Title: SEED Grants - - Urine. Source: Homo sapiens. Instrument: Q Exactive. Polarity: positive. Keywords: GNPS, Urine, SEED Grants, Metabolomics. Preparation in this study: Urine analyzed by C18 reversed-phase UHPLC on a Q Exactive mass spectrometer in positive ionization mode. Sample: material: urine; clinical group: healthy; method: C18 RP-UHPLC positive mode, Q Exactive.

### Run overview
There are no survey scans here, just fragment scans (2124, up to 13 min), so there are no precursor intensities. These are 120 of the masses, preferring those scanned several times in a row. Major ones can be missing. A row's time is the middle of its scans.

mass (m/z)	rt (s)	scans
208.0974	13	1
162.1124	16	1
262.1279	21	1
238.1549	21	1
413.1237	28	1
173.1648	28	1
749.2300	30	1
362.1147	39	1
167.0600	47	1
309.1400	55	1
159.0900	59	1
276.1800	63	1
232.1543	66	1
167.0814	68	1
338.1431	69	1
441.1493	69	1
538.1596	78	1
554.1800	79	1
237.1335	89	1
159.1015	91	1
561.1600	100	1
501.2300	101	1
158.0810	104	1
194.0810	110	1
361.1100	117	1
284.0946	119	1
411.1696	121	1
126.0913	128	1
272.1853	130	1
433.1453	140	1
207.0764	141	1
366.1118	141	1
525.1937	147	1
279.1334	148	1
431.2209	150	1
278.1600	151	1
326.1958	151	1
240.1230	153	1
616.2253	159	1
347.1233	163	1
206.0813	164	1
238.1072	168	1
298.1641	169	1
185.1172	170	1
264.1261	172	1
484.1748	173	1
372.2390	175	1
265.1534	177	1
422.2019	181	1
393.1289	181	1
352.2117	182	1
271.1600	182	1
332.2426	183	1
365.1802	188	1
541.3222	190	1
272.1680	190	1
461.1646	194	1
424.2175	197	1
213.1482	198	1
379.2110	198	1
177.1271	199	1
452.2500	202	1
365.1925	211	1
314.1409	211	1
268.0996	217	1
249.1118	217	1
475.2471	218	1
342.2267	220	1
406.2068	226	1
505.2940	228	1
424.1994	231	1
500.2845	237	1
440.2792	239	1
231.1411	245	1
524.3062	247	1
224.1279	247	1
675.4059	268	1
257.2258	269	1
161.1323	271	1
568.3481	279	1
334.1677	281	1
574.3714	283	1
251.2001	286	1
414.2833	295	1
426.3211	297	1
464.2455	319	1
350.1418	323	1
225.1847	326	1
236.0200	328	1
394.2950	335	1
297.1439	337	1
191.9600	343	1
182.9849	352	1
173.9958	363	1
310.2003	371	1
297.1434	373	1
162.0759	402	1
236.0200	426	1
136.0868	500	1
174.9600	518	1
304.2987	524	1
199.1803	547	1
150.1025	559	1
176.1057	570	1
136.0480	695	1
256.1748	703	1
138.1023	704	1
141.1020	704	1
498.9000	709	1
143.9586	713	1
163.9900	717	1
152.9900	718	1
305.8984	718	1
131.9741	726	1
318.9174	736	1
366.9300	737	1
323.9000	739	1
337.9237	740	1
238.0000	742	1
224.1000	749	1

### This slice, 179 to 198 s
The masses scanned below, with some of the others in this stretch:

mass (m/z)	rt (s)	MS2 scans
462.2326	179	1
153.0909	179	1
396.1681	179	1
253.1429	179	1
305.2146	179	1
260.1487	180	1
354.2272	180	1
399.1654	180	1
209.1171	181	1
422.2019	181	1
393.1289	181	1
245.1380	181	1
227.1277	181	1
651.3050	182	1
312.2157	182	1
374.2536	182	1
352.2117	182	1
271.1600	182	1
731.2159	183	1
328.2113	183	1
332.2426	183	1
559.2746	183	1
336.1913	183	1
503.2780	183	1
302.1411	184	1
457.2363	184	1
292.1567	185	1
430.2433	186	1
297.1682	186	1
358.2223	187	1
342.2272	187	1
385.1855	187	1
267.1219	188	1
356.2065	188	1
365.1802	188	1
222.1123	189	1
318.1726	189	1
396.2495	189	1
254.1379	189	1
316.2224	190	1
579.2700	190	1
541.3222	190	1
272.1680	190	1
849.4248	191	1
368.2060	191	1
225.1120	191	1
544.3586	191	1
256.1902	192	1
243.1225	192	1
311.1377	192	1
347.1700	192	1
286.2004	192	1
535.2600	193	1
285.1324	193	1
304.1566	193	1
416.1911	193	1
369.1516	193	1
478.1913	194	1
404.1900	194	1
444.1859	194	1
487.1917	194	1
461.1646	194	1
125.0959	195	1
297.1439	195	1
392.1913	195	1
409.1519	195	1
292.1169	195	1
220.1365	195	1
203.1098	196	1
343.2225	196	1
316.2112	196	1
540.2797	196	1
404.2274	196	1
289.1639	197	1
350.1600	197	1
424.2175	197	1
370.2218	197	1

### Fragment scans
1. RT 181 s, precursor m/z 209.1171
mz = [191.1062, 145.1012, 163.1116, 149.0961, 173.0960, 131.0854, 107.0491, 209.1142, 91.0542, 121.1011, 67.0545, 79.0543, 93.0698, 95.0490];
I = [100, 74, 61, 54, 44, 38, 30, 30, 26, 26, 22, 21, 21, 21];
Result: Ion formula C12H17O3+; adduct and structure open.
Assigned peaks: m/z 67.0545 C5H7+ | m/z 79.0543 C6H7+ | m/z 91.0542 C7H7+ | m/z 93.0698 C7H9+ | m/z 95.0490 C6H7O+ | m/z 107.0491 C7H7O+ | m/z 121.1011 C9H13+ (loss of C3H4O3) | m/z 131.0854 C10H11+ (loss of C2H6O3) | m/z 145.1012 C11H13+ (loss of CH2O2 + H2O) | m/z 149.0961 C10H13O+ (loss of C2H4O2) | m/z 163.1116 C11H15O+ (loss of CH2O2) | m/z 173.0960 C12H13O+ (loss of 2 H2O) | m/z 191.1062 C12H15O2+ (loss of H2O)

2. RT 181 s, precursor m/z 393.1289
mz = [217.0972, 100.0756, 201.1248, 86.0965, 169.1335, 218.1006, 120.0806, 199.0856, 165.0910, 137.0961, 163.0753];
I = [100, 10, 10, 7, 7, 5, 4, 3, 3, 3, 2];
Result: Ion formula probably C18H21N2O8+.
Assigned peaks: m/z 86.0965 C5H12N+ | m/z 100.0756 C5H10NO+ | m/z 217.0972 C12H13N2O2+

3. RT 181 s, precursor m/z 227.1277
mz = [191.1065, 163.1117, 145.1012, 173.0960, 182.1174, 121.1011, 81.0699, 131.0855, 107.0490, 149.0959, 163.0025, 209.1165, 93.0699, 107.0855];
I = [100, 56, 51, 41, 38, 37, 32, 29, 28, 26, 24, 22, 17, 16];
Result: Ion formula C12H19O4+; adduct and structure open. Possibly formed in the source.
Assigned peaks: m/z 81.0699 C6H9+ | m/z 93.0699 C7H9+ | m/z 107.0490 C7H7O+ | m/z 107.0855 C8H11+ | m/z 121.1011 C9H13+ | m/z 131.0855 C10H11+ | m/z 145.1012 C11H13+ | m/z 149.0959 C10H13O+ (loss of C2H6O3) | m/z 163.1117 C11H15O+ (loss of CH2O2 + H2O) | m/z 173.0960 C12H13O+ (loss of 3 H2O) | m/z 191.1065 C12H15O2+ (loss of 2 H2O) | m/z 209.1165 C12H17O3+ (loss of H2O)

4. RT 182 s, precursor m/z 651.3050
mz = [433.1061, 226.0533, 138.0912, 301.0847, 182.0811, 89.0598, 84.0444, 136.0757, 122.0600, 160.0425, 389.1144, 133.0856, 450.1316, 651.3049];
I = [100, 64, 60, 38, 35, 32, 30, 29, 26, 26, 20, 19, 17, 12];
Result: Fragments with one fitting formula: 136.0757 C8H10NO+, 89.0598 C4H9O2+, 84.0444 C4H6NO+.

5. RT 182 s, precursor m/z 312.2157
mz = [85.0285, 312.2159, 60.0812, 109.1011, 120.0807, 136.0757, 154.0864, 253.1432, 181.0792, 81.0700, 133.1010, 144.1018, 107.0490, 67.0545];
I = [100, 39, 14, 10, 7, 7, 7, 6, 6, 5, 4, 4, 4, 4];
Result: Fragments are those of a acylcarnitine. Mass fits CAR 10:2, C17H29NO4, as [M+H]+.
Assigned peaks: m/z 60.0812 C3H10N+ | m/z 81.0700 C6H9+ | m/z 85.0285 C4H5O2+ | m/z 109.1011 C8H13+ | m/z 120.0807 C8H10N+ | m/z 133.1010 C10H13+ | m/z 136.0757 C8H10NO+ | m/z 154.0864 C8H12NO2+ | m/z 253.1432 C14H21O4+ (loss of C3H9N) | m/z 312.2159 C17H30NO4+ (precursor)

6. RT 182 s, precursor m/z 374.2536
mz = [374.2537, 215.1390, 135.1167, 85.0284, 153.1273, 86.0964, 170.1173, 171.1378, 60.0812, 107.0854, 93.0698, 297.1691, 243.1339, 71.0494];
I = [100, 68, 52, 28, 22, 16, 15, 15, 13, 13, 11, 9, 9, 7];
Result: Fragments are those of a acylcarnitine. Mass fits CAR 12:1;O2, C19H35NO6, as [M+H]+.
Assigned peaks: m/z 60.0812 C3H10N+ | m/z 71.0494 C4H7O+ | m/z 85.0284 C4H5O2+ | m/z 86.0964 C5H12N+ | m/z 93.0698 C7H9+ | m/z 107.0854 C8H11+ | m/z 135.1167 C10H15+ | m/z 153.1273 C10H17O+ | m/z 170.1173 C9H16NO2+ | m/z 171.1378 C10H19O2+ | m/z 297.1691 C16H25O5+ | m/z 374.2537 C19H36NO6+ (precursor)

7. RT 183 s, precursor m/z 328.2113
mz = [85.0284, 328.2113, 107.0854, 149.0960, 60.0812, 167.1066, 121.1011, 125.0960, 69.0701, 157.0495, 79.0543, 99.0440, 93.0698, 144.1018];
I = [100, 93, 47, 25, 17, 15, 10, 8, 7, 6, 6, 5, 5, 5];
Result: Fragments are those of a acylcarnitine. Mass fits CAR 10:2;O, C17H29NO5, as [M+H]+. The places of the oxygens and of any double bond are not determined.
Assigned peaks: m/z 60.0812 C3H10N+ | m/z 69.0701 C5H9+ | m/z 79.0543 C6H7+ | m/z 85.0284 C4H5O2+ | m/z 93.0698 C7H9+ | m/z 99.0440 C5H7O2+ | m/z 107.0854 C8H11+ | m/z 121.1011 C9H13+ | m/z 125.0960 C8H13O+ | m/z 144.1018 C7H14NO2+ | m/z 149.0960 C10H13O+ | m/z 157.0495 C7H9O4+ | m/z 167.1066 C10H15O2+ | m/z 328.2113 C17H30NO5+ (precursor)

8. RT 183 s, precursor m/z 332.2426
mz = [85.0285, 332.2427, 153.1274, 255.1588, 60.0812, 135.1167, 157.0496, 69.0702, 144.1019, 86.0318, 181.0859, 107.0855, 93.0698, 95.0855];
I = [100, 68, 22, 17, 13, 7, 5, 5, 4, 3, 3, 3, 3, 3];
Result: [M+H]+ of CAR 10:0;O, C17H33NO5 (rule-based lipid annotation).
Assigned peaks: m/z 60.0812 C3H10N+ | m/z 69.0702 C5H9+ | m/z 85.0285 C4H5O2+ | m/z 135.1167 C10H15+ | m/z 144.1019 C7H14NO2+ | m/z 153.1274 C10H17O+ | m/z 157.0496 C7H9O4+ | m/z 255.1588 C14H23O4+ | m/z 332.2427 C17H34NO5+ (precursor)

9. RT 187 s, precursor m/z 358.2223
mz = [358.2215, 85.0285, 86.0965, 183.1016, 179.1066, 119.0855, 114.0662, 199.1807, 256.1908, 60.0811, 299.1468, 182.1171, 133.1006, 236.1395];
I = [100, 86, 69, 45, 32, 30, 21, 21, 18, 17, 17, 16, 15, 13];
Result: CAR 11:2;O2, C18H31NO6, [M+H]+; acylcarnitine by its class-specific fragments.
Assigned peaks: m/z 60.0811 C3H10N+ | m/z 85.0285 C4H5O2+ | m/z 86.0965 C5H12N+ | m/z 119.0855 C9H11+ | m/z 133.1006 C10H13+ | m/z 179.1066 C11H15O2+ | m/z 182.1171 C10H16NO2+ | m/z 183.1016 C10H15O3+ | m/z 236.1395 C14H20O3+• | m/z 256.1908 C14H26NO3+ | m/z 358.2215 C18H32NO6+ (precursor)

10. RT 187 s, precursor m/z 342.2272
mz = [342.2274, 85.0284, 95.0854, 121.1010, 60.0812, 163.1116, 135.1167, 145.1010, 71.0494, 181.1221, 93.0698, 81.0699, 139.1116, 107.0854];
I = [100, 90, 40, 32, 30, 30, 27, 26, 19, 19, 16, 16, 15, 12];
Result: CAR 11:2;O, C18H31NO5, [M+H]+; acylcarnitine by its class-specific fragments. The places of the oxygens and of any double bond are not determined.
Assigned peaks: m/z 60.0812 C3H10N+ | m/z 71.0494 C4H7O+ | m/z 81.0699 C6H9+ | m/z 85.0284 C4H5O2+ | m/z 93.0698 C7H9+ | m/z 95.0854 C7H11+ | m/z 107.0854 C8H11+ | m/z 121.1010 C9H13+ | m/z 135.1167 C10H15+ | m/z 139.1116 C9H15O+ | m/z 145.1010 C11H13+ | m/z 163.1116 C11H15O+ | m/z 181.1221 C11H17O2+ | m/z 342.2274 C18H32NO5+ (precursor)

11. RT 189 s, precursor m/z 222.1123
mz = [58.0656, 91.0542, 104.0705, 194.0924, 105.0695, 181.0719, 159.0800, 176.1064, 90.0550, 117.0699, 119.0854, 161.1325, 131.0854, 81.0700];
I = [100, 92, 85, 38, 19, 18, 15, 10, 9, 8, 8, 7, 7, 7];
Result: Likely formula C12H15NO3 ([M+H]+, ion C12H16NO3+). Class: Carboxylic acids and derivatives.
Assigned peaks: m/z 58.0656 C3H8N+ | m/z 81.0700 C6H9+ | m/z 90.0550 C3H8NO2+ | m/z 91.0542 C7H7+ | m/z 104.0705 C4H10NO2+ | m/z 105.0695 C8H9+ | m/z 117.0699 C9H9+ | m/z 119.0854 C9H11+ | m/z 131.0854 C10H11+ (loss of C2H5NO3) | m/z 159.0800 C11H11O+ (loss of CH5NO2) | m/z 176.1064 C11H14NO+ (loss of CH2O2)

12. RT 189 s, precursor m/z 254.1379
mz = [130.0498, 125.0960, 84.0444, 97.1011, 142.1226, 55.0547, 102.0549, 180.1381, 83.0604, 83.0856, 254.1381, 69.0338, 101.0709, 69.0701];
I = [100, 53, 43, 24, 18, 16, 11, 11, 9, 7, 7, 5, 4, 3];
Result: Ion formula C13H20NO4+; adduct and structure open. Class: Carboxylic acids and derivatives.
Assigned peaks: m/z 55.0547 C4H7+ | m/z 69.0338 C4H5O+ | m/z 83.0856 C6H11+ | m/z 84.0444 C4H6NO+ | m/z 97.1011 C7H13+ | m/z 102.0549 C4H8NO2+ | m/z 125.0960 C8H13O+ | m/z 130.0498 C5H8NO3+ | m/z 142.1226 C8H16NO+ | m/z 180.1381 C11H18NO+ (loss of C2H2O3) | m/z 254.1381 C13H20NO4+ (precursor)

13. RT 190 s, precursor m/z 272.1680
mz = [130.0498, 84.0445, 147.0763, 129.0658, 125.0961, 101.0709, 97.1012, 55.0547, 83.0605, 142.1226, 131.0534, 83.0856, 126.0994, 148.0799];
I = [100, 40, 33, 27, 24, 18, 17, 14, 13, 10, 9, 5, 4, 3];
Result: Ion formula probably C13H23N2O4+. The selected precursor is its M+1 isotope peak.

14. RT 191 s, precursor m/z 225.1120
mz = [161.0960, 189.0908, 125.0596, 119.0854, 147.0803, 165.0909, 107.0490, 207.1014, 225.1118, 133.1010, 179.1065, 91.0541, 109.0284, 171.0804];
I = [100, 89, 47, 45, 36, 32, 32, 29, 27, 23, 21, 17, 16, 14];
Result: Ion formula C12H17O4+; adduct and structure open.
Assigned peaks: m/z 91.0541 C7H7+ | m/z 107.0490 C7H7O+ | m/z 109.0284 C6H5O2+ | m/z 119.0854 C9H11+ | m/z 125.0596 C7H9O2+ | m/z 133.1010 C10H13+ (loss of C2H4O4) | m/z 147.0803 C10H11O+ (loss of C2H6O3) | m/z 161.0960 C11H13O+ (loss of CH2O2 + H2O) | m/z 165.0909 C10H13O2+ (loss of C2H4O2) | m/z 171.0804 C12H11O+ (loss of 3 H2O) | m/z 179.1065 C11H15O2+ (loss of CH2O2) | m/z 189.0908 C12H13O2+ (loss of 2 H2O) | m/z 207.1014 C12H15O3+ (loss of H2O) | m/z 225.1118 C12H17O4+ (precursor)

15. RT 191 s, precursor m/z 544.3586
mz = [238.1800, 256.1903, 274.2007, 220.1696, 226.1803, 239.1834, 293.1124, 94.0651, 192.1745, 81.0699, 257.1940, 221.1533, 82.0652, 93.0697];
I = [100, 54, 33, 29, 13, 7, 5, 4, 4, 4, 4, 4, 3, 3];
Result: Tentative formulas, best first: C27H50N3O8+, score 0.36.

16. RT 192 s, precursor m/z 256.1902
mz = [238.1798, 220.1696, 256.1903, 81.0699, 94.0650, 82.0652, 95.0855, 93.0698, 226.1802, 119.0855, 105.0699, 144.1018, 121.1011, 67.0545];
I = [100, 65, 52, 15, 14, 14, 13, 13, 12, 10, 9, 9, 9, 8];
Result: Ion formula C14H26NO3+; adduct and structure open.
Assigned peaks: m/z 67.0545 C5H7+ | m/z 81.0699 C6H9+ | m/z 82.0652 C5H8N+ | m/z 93.0698 C7H9+ | m/z 94.0650 C6H8N+ | m/z 95.0855 C7H11+ | m/z 105.0699 C8H9+ | m/z 119.0855 C9H11+ | m/z 121.1011 C9H13+ | m/z 144.1018 C7H14NO2+ | m/z 220.1696 C14H22NO+ (loss of 2 H2O) | m/z 226.1802 C13H24NO2+ (loss of CH2O) | m/z 238.1798 C14H24NO2+ (loss of H2O) | m/z 256.1903 C14H26NO3+ (precursor)

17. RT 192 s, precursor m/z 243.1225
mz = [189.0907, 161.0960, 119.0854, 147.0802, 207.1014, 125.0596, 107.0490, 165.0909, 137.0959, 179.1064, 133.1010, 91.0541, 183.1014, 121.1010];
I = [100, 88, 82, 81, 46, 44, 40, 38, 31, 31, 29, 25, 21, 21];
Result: Likely formula C12H18O5 ([M+H]+, ion C12H19O5+).
Assigned peaks: m/z 91.0541 C7H7+ | m/z 107.0490 C7H7O+ | m/z 119.0854 C9H11+ | m/z 121.1010 C9H13+ | m/z 125.0596 C7H9O2+ | m/z 133.1010 C10H13+ | m/z 137.0959 C9H13O+ | m/z 147.0802 C10H11O+ | m/z 161.0960 C11H13O+ | m/z 165.0909 C10H13O2+ (loss of C2H6O3) | m/z 179.1064 C11H15O2+ (loss of CH2O2 + H2O) | m/z 183.1014 C10H15O3+ (loss of C2H4O2) | m/z 189.0907 C12H13O2+ (loss of 3 H2O) | m/z 207.1014 C12H15O3+ (loss of 2 H2O)

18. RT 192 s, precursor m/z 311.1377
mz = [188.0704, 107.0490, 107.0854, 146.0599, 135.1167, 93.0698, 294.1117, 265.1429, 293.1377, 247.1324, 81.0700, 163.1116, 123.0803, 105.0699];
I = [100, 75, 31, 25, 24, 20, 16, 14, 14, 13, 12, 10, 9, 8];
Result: Tentatively O=C(O)C(Cc1c[nH]c2ccccc12)NCc1ccc(O)cc1 or a related isomer (C18H18N2O3, [M+H]+).
Assigned peaks: m/z 81.0700 C6H9+ | m/z 93.0698 C7H9+ | m/z 105.0699 C8H9+ | m/z 107.0490 C7H7O+ | m/z 107.0854 C8H11+ | m/z 123.0803 C8H11O+ | m/z 135.1167 C10H15+ | m/z 146.0599 C9H8NO+ | m/z 163.1116 C11H15O+ | m/z 188.0704 C11H10NO2+ | m/z 294.1117 C18H16NO3+ (loss of NH3)
Ranked candidates for C18H18N2O3 [M+H]+: O=C(O)C(Cc1c[nH]c2ccccc12)NCc1ccc(O)cc1 (32%) | cyclo(L-Tyr-Phe), O=C1NC(Cc2ccc(O)cc2)C(=O)NC1Cc1ccccc1 (6%) | not listed (62%)

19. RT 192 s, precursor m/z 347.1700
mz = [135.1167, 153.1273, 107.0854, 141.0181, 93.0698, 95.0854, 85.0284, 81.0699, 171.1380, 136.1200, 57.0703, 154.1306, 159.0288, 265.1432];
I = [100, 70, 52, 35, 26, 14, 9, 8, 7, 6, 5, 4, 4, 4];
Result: Likely formula C16H26O8 ([M+H]+, ion C16H27O8+).
Assigned peaks: m/z 57.0703 C4H9+ | m/z 81.0699 C6H9+ | m/z 85.0284 C4H5O2+ | m/z 93.0698 C7H9+ | m/z 95.0854 C7H11+ | m/z 107.0854 C8H11+ | m/z 135.1167 C10H15+ | m/z 141.0181 C6H5O4+ | m/z 153.1273 C10H17O+ | m/z 159.0288 C6H7O5+ | m/z 171.1380 C10H19O2+ | m/z 265.1432 C15H21O4+

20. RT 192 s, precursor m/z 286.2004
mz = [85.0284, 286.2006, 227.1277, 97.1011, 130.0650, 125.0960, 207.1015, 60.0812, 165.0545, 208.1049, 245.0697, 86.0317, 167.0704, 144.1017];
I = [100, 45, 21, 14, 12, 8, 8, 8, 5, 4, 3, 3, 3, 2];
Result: CAR 8:1, C15H27NO4, [M+H]+; acylcarnitine by its class-specific fragments. Double-bond position and branching are not determined.
Assigned peaks: m/z 60.0812 C3H10N+ | m/z 85.0284 C4H5O2+ | m/z 97.1011 C7H13+ | m/z 125.0960 C8H13O+ | m/z 130.0650 C9H8N+ | m/z 227.1277 C12H19O4+ (loss of C3H9N) | m/z 286.2006 C15H28NO4+ (precursor)

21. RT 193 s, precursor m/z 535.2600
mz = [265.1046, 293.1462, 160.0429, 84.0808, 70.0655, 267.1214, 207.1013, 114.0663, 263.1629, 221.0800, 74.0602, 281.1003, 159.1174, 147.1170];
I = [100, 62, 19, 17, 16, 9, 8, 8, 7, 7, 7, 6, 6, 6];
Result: Fragments with one fitting formula: 159.1174 C12H15+, 147.1170 C11H15+, 84.0808 C5H10N+, 74.0602 C3H8NO+, 70.0655 C4H8N+.

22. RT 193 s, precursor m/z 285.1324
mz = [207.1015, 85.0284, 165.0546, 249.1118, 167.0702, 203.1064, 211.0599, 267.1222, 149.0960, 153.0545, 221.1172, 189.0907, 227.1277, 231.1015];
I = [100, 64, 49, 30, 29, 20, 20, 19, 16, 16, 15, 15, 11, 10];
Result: Ion formula C14H21O6+; adduct and structure open.
Assigned peaks: m/z 85.0284 C4H5O2+ | m/z 149.0960 C10H13O+ | m/z 153.0545 C8H9O3+ | m/z 165.0546 C9H9O3+ | m/z 167.0702 C9H11O3+ | m/z 189.0907 C12H13O2+ | m/z 203.1064 C13H15O2+ | m/z 207.1015 C12H15O3+ (loss of C2H6O3) | m/z 211.0599 C10H11O5+ (loss of C4H10O) | m/z 221.1172 C13H17O3+ (loss of CH2O2 + H2O) | m/z 227.1277 C12H19O4+ (loss of C2H2O2) | m/z 231.1015 C14H15O3+ (loss of 3 H2O) | m/z 249.1118 C14H17O4+ (loss of 2 H2O) | m/z 267.1222 C14H19O5+ (loss of H2O)

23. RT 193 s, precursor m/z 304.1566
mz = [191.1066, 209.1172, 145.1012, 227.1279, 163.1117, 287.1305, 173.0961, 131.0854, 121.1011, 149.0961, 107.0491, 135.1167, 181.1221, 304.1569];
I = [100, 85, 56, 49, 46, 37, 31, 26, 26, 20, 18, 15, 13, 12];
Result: Formula only (level 4): ion C14H26NO4S+; adduct uncertain.
Assigned peaks: m/z 107.0491 C7H7O+ | m/z 121.1011 C9H13+ | m/z 131.0854 C10H11+ | m/z 135.1167 C10H15+ | m/z 145.1012 C11H13+ | m/z 149.0961 C10H13O+ | m/z 163.1117 C11H15O+ | m/z 173.0961 C12H13O+ | m/z 181.1221 C11H17O2+ | m/z 191.1066 C12H15O2+ | m/z 209.1172 C12H17O3+ | m/z 227.1279 C12H19O4+ (loss of C2H7NS) | m/z 287.1305 C14H23O4S+ (loss of NH3) | m/z 304.1569 C14H26NO4S+ (precursor)

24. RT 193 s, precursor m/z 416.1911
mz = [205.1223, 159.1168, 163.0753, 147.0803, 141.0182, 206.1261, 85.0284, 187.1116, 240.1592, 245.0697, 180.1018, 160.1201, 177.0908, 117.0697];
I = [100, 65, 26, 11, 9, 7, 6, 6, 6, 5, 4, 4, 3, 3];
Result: Likely formula C19H26O9 ([M+NH4]+, ion C19H30NO9+).
Assigned peaks: m/z 85.0284 C4H5O2+ | m/z 141.0182 C6H5O4+ | m/z 147.0803 C10H11O+ | m/z 159.1168 C12H15+ | m/z 163.0753 C10H11O2+ | m/z 180.1018 C10H14NO2+ | m/z 187.1116 C13H15O+ | m/z 205.1223 C13H17O2+ | m/z 240.1592 C13H22NO3+

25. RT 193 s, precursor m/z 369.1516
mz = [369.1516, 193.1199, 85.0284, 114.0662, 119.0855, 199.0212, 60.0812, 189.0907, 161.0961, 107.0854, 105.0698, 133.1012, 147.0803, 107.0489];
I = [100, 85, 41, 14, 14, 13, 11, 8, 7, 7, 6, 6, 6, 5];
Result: Comes out with scan 19, and the two masses fit one molecule, C16H26O8, as [M+H]+ there and [M+Na]+ here. So this ion is probably C16H26NaO8+.
Assigned peaks: m/z 85.0284 C4H5O2+ | m/z 105.0698 C8H9+ | m/z 107.0489 C7H7O+ | m/z 107.0854 C8H11+ | m/z 119.0855 C9H11+ | m/z 133.1012 C10H13+ | m/z 147.0803 C10H11O+ | m/z 161.0961 C11H13O+ | m/z 189.0907 C12H13O2+ | m/z 193.1199 C10H18NaO2+ | m/z 199.0212 C6H8NaO6+ | m/z 369.1516 C16H26NaO8+ (precursor)

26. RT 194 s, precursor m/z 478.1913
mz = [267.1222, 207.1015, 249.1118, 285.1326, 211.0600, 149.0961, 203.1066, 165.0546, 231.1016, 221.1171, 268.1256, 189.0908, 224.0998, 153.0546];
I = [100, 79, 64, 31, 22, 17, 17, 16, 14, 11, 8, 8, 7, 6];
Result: Likely formula C20H28O12 ([M+NH4]+, ion C20H32NO12+).
Assigned peaks: m/z 149.0961 C10H13O+ | m/z 153.0546 C8H9O3+ | m/z 165.0546 C9H9O3+ | m/z 189.0908 C12H13O2+ | m/z 203.1066 C13H15O2+ | m/z 207.1015 C12H15O3+ | m/z 211.0600 C10H11O5+ | m/z 221.1171 C13H17O3+ | m/z 231.1016 C14H15O3+ | m/z 249.1118 C14H17O4+ | m/z 267.1222 C14H19O5+ | m/z 285.1326 C14H21O6+

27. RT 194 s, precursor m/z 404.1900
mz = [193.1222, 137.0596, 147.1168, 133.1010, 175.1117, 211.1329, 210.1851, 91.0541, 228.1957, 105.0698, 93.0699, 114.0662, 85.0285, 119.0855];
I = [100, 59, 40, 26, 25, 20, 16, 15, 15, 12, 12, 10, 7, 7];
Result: Likely formula C18H26O9 ([M+NH4]+, ion C18H30NO9+).
Assigned peaks: m/z 85.0285 C4H5O2+ | m/z 91.0541 C7H7+ | m/z 93.0699 C7H9+ | m/z 105.0698 C8H9+ | m/z 119.0855 C9H11+ | m/z 133.1010 C10H13+ | m/z 137.0596 C8H9O2+ | m/z 147.1168 C11H15+ | m/z 175.1117 C12H15O+ | m/z 193.1222 C12H17O2+ | m/z 210.1851 C13H24NO+ | m/z 211.1329 C12H19O3+ | m/z 228.1957 C13H26NO2+

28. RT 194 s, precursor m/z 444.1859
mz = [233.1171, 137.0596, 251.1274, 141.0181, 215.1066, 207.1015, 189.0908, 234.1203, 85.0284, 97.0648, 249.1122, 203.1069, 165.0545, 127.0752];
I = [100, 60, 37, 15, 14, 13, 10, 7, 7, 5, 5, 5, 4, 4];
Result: Likely formula C20H26O10 ([M+NH4]+, ion C20H30NO10+). Class: Organooxygen compounds.
Assigned peaks: m/z 85.0284 C4H5O2+ | m/z 97.0648 C6H9O+ | m/z 137.0596 C8H9O2+ | m/z 141.0181 C6H5O4+ | m/z 165.0545 C9H9O3+ | m/z 189.0908 C12H13O2+ | m/z 203.1069 C13H15O2+ | m/z 207.1015 C12H15O3+ | m/z 215.1066 C14H15O2+ | m/z 233.1171 C14H17O3+ | m/z 249.1122 C14H17O4+ | m/z 251.1274 C14H19O4+
Ranked candidates for C20H26O10 [M+NH4]+: delta-CEHC glucuronide, Cc1cc(OC2OC(C(=O)O)C(O)C(O)C2O)cc2c1OC(C)(CCC(=O)O)CC2 (14%) | not listed (86%)

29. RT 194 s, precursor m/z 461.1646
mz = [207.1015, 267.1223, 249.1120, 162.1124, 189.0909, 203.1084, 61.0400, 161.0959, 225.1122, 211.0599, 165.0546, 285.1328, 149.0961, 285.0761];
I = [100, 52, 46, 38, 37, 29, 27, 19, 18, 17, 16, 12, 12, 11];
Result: Appears at about the same time as scan 26, and together they fit one molecule, C20H28O12, as [M+NH4]+ there and [M+H]+ here. So this ion is probably C20H29O12+.
Assigned peaks: m/z 149.0961 C10H13O+ | m/z 161.0959 C11H13O+ | m/z 165.0546 C9H9O3+ | m/z 189.0909 C12H13O2+ | m/z 207.1015 C12H15O3+ | m/z 211.0599 C10H11O5+ | m/z 225.1122 C12H17O4+ | m/z 249.1120 C14H17O4+ | m/z 267.1223 C14H19O5+ | m/z 285.1328 C14H21O6+

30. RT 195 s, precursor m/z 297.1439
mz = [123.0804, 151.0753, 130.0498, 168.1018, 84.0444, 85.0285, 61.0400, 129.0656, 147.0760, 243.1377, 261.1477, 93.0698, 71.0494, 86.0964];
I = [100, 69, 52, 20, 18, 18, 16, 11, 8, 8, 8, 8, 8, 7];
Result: Ion formula C14H21N2O5+; adduct and structure open. Class: Carboxylic acids and derivatives.
Assigned peaks: m/z 71.0494 C4H7O+ | m/z 84.0444 C4H6NO+ | m/z 85.0285 C4H5O2+ | m/z 86.0964 C5H12N+ | m/z 93.0698 C7H9+ | m/z 123.0804 C8H11O+ | m/z 129.0656 C5H9N2O2+ | m/z 130.0498 C5H8NO3+ | m/z 147.0760 C5H11N2O3+ | m/z 151.0753 C9H11O2+ | m/z 168.1018 C9H14NO2+

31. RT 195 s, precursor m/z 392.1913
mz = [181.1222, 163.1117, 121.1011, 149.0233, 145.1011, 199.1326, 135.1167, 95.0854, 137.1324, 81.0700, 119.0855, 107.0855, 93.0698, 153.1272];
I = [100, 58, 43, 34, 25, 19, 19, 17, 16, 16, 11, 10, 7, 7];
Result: Likely formula C17H26O9 ([M+NH4]+, ion C17H30NO9+).
Assigned peaks: m/z 81.0700 C6H9+ | m/z 93.0698 C7H9+ | m/z 95.0854 C7H11+ | m/z 107.0855 C8H11+ | m/z 119.0855 C9H11+ | m/z 121.1011 C9H13+ | m/z 135.1167 C10H15+ | m/z 137.1324 C10H17+ | m/z 145.1011 C11H13+ | m/z 149.0233 C8H5O3+ | m/z 153.1272 C10H17O+ | m/z 163.1117 C11H15O+ | m/z 181.1222 C11H17O2+ | m/z 199.1326 C11H19O3+

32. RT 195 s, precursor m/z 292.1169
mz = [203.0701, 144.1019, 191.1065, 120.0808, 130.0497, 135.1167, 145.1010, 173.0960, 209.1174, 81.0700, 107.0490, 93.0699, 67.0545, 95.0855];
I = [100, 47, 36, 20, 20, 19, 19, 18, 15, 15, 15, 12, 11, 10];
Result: Likely formula C15H17NO5 ([M+H]+, ion C15H18NO5+).
Assigned peaks: m/z 67.0545 C5H7+ | m/z 81.0700 C6H9+ | m/z 93.0699 C7H9+ | m/z 95.0855 C7H11+ | m/z 107.0490 C7H7O+ | m/z 120.0808 C8H10N+ | m/z 130.0497 C5H8NO3+ | m/z 135.1167 C10H15+ | m/z 144.1019 C7H14NO2+ | m/z 145.1010 C11H13+ | m/z 173.0960 C12H13O+ | m/z 191.1065 C12H15O2+ | m/z 203.0701 C12H11O3+ (loss of C3H7NO2) | m/z 209.1174 C12H17O3+ (loss of C3HNO2)

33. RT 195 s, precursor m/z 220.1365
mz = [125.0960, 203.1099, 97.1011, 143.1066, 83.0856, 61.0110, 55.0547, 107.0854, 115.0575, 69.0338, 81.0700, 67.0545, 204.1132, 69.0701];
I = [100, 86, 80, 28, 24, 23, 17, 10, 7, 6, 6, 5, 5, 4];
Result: Ion formula C10H22NO2S+; adduct and structure open. Class: Lactones.
Assigned peaks: m/z 55.0547 C4H7+ | m/z 61.0110 C2H5S+ | m/z 67.0545 C5H7+ | m/z 69.0338 C4H5O+ | m/z 81.0700 C6H9+ | m/z 83.0856 C6H11+ | m/z 97.1011 C7H13+ | m/z 107.0854 C8H11+ | m/z 115.0575 C6H11S+ | m/z 125.0960 C8H13O+ | m/z 143.1066 C8H15O2+ (loss of C2H7NS) | m/z 203.1099 C10H19O2S+ (loss of NH3)

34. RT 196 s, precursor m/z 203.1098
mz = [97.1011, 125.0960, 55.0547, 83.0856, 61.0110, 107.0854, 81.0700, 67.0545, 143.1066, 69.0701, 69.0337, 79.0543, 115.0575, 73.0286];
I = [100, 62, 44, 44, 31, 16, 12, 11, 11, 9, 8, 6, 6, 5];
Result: Ion formula C10H19O2S+; adduct and structure open.
Assigned peaks: m/z 55.0547 C4H7+ | m/z 61.0110 C2H5S+ | m/z 67.0545 C5H7+ | m/z 69.0337 C4H5O+ | m/z 69.0701 C5H9+ | m/z 73.0286 C3H5O2+ | m/z 79.0543 C6H7+ | m/z 81.0700 C6H9+ | m/z 83.0856 C6H11+ | m/z 97.1011 C7H13+ | m/z 107.0854 C8H11+ | m/z 115.0575 C6H11S+ (loss of C4H8O2) | m/z 125.0960 C8H13O+ (loss of C2H6OS) | m/z 143.1066 C8H15O2+ (loss of C2H4S)

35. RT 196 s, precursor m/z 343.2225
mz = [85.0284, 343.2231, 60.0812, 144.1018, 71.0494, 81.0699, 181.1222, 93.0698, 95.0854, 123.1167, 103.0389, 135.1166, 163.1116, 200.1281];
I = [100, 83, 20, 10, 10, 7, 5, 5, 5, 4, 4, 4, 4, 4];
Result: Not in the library, but it fragments like CAR 8:1 offset by +57.0215 = +C2H3NO. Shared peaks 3, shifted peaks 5. Formula C17H30N2O5, [M+H]+. The scaffold is a hypothesis.
Assigned peaks: m/z 60.0812 C3H10N+ | m/z 85.0284 C4H5O2+ | m/z 144.1018 C7H14NO2+ | m/z 200.1281 C10H18NO3+ | m/z 343.2231 C17H31N2O5+ (precursor)

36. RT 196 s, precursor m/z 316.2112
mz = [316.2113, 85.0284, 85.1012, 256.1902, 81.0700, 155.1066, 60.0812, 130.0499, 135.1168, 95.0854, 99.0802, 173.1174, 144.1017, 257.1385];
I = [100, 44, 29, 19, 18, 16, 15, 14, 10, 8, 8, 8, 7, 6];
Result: Fragments are those of a acylcarnitine. Mass fits CAR 9:1;O, C16H29NO5, as [M+H]+. Only the carbons, unsaturation and extra oxygens of the chain are known.
Assigned peaks: m/z 60.0812 C3H10N+ | m/z 81.0700 C6H9+ | m/z 85.0284 C4H5O2+ | m/z 85.1012 C6H13+ | m/z 95.0854 C7H11+ | m/z 99.0802 C6H11O+ | m/z 130.0499 C5H8NO3+ | m/z 135.1168 C10H15+ | m/z 144.1017 C7H14NO2+ | m/z 155.1066 C9H15O2+ | m/z 173.1174 C9H17O3+ | m/z 256.1902 C14H26NO3+ (loss of C2H4O2) | m/z 257.1385 C13H21O5+ (loss of C3H9N) | m/z 316.2113 C16H30NO5+ (precursor)

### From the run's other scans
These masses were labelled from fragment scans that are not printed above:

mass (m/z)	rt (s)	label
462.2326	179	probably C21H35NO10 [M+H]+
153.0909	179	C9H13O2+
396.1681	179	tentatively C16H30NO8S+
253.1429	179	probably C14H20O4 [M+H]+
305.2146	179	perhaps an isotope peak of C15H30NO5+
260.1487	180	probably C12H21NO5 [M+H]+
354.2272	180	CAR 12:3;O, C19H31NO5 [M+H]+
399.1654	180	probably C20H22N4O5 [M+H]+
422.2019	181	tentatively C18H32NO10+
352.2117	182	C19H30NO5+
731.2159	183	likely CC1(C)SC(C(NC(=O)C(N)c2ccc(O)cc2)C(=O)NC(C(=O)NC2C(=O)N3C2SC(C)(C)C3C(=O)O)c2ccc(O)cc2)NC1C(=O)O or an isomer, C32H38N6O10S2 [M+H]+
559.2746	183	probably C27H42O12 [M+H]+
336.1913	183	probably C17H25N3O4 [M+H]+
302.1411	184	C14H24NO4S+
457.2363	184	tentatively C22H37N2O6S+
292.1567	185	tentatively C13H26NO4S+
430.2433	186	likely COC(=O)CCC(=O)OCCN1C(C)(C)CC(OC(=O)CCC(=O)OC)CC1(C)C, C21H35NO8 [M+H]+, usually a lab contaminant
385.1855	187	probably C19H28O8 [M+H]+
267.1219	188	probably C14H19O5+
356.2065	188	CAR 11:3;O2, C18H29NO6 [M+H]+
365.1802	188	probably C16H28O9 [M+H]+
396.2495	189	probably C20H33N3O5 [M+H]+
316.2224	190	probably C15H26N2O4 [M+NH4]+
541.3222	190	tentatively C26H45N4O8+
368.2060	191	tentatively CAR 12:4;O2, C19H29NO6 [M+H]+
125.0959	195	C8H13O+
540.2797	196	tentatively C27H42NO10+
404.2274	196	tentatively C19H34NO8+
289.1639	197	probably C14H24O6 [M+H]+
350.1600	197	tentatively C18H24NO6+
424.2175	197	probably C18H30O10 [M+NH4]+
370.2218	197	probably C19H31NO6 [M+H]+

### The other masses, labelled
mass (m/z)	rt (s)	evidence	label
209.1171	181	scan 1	C12H17O3+
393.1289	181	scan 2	tentatively C18H21N2O8+
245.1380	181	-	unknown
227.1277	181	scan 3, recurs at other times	C12H19O4+ (perhaps background, or a peak's tail)
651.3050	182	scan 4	unknown
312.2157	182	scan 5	CAR 10:2, C17H29NO4 [M+H]+
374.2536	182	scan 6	CAR 12:1;O2, C19H35NO6 [M+H]+
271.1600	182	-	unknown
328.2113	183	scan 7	CAR 10:2;O, C17H29NO5 [M+H]+
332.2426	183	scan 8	CAR 10:0;O, C17H33NO5 [M+H]+
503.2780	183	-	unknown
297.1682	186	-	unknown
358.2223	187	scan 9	CAR 11:2;O2, C18H31NO6 [M+H]+
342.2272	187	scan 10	CAR 11:2;O, C18H31NO5 [M+H]+
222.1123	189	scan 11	probably C12H15NO3 [M+H]+
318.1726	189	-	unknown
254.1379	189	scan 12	C13H20NO4+, in a PEG-type series, so probably a contaminant
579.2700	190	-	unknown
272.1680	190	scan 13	perhaps an isotope peak of C13H23N2O4+
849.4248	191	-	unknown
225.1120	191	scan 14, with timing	probably [M+H-H2O]+ of the molecule that gives 243.1225 (C12H18O5)
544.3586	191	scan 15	unknown
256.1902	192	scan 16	C14H26NO3+
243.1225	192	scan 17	probably C12H18O5 [M+H]+
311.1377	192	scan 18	tentatively O=C(O)C(Cc1c[nH]c2ccccc12)NCc1ccc(O)cc1 or an isomer, C18H18N2O3 [M+H]+
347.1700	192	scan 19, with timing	probably [M+H]+ of the molecule that gives 369.1516 (C16H26O8)
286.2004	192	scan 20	CAR 8:1, C15H27NO4 [M+H]+
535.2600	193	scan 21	unknown
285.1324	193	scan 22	C14H21O6+
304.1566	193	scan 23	C14H26NO4S+
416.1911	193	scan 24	probably C19H26O9 [M+NH4]+
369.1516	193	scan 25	probably C16H26O8 [M+Na]+
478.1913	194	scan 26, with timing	probably [M+NH4]+ of the molecule that gives 461.1646 (C20H28O12)
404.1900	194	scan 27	probably C18H26O9 [M+NH4]+
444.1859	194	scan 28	probably C20H26O10 [M+NH4]+
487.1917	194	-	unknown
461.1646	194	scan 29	probably C20H28O12 [M+H]+
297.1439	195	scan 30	C14H21N2O5+
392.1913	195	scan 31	probably C17H26O9 [M+NH4]+
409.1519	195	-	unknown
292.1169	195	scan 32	probably C15H17NO5 [M+H]+
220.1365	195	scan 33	C10H22NO2S+
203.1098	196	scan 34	C10H19O2S+
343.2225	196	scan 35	probably C17H30N2O5 [M+H]+
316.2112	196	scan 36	CAR 9:1;O, C16H29NO5 [M+H]+

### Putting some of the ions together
- At 192 s, 2 masses probably come from one molecule, C12H18O5: 243.1225 [M+H]+ and 225.1120 [M+H-H2O]+.
- At 193 s, 2 masses probably come from one molecule, C16H26O8: 369.1516 [M+Na]+ and 347.1700 [M+H]+.
- At 194 s, 2 masses probably come from one molecule, C20H28O12: 461.1646 [M+H]+ and 478.1913 [M+NH4]+.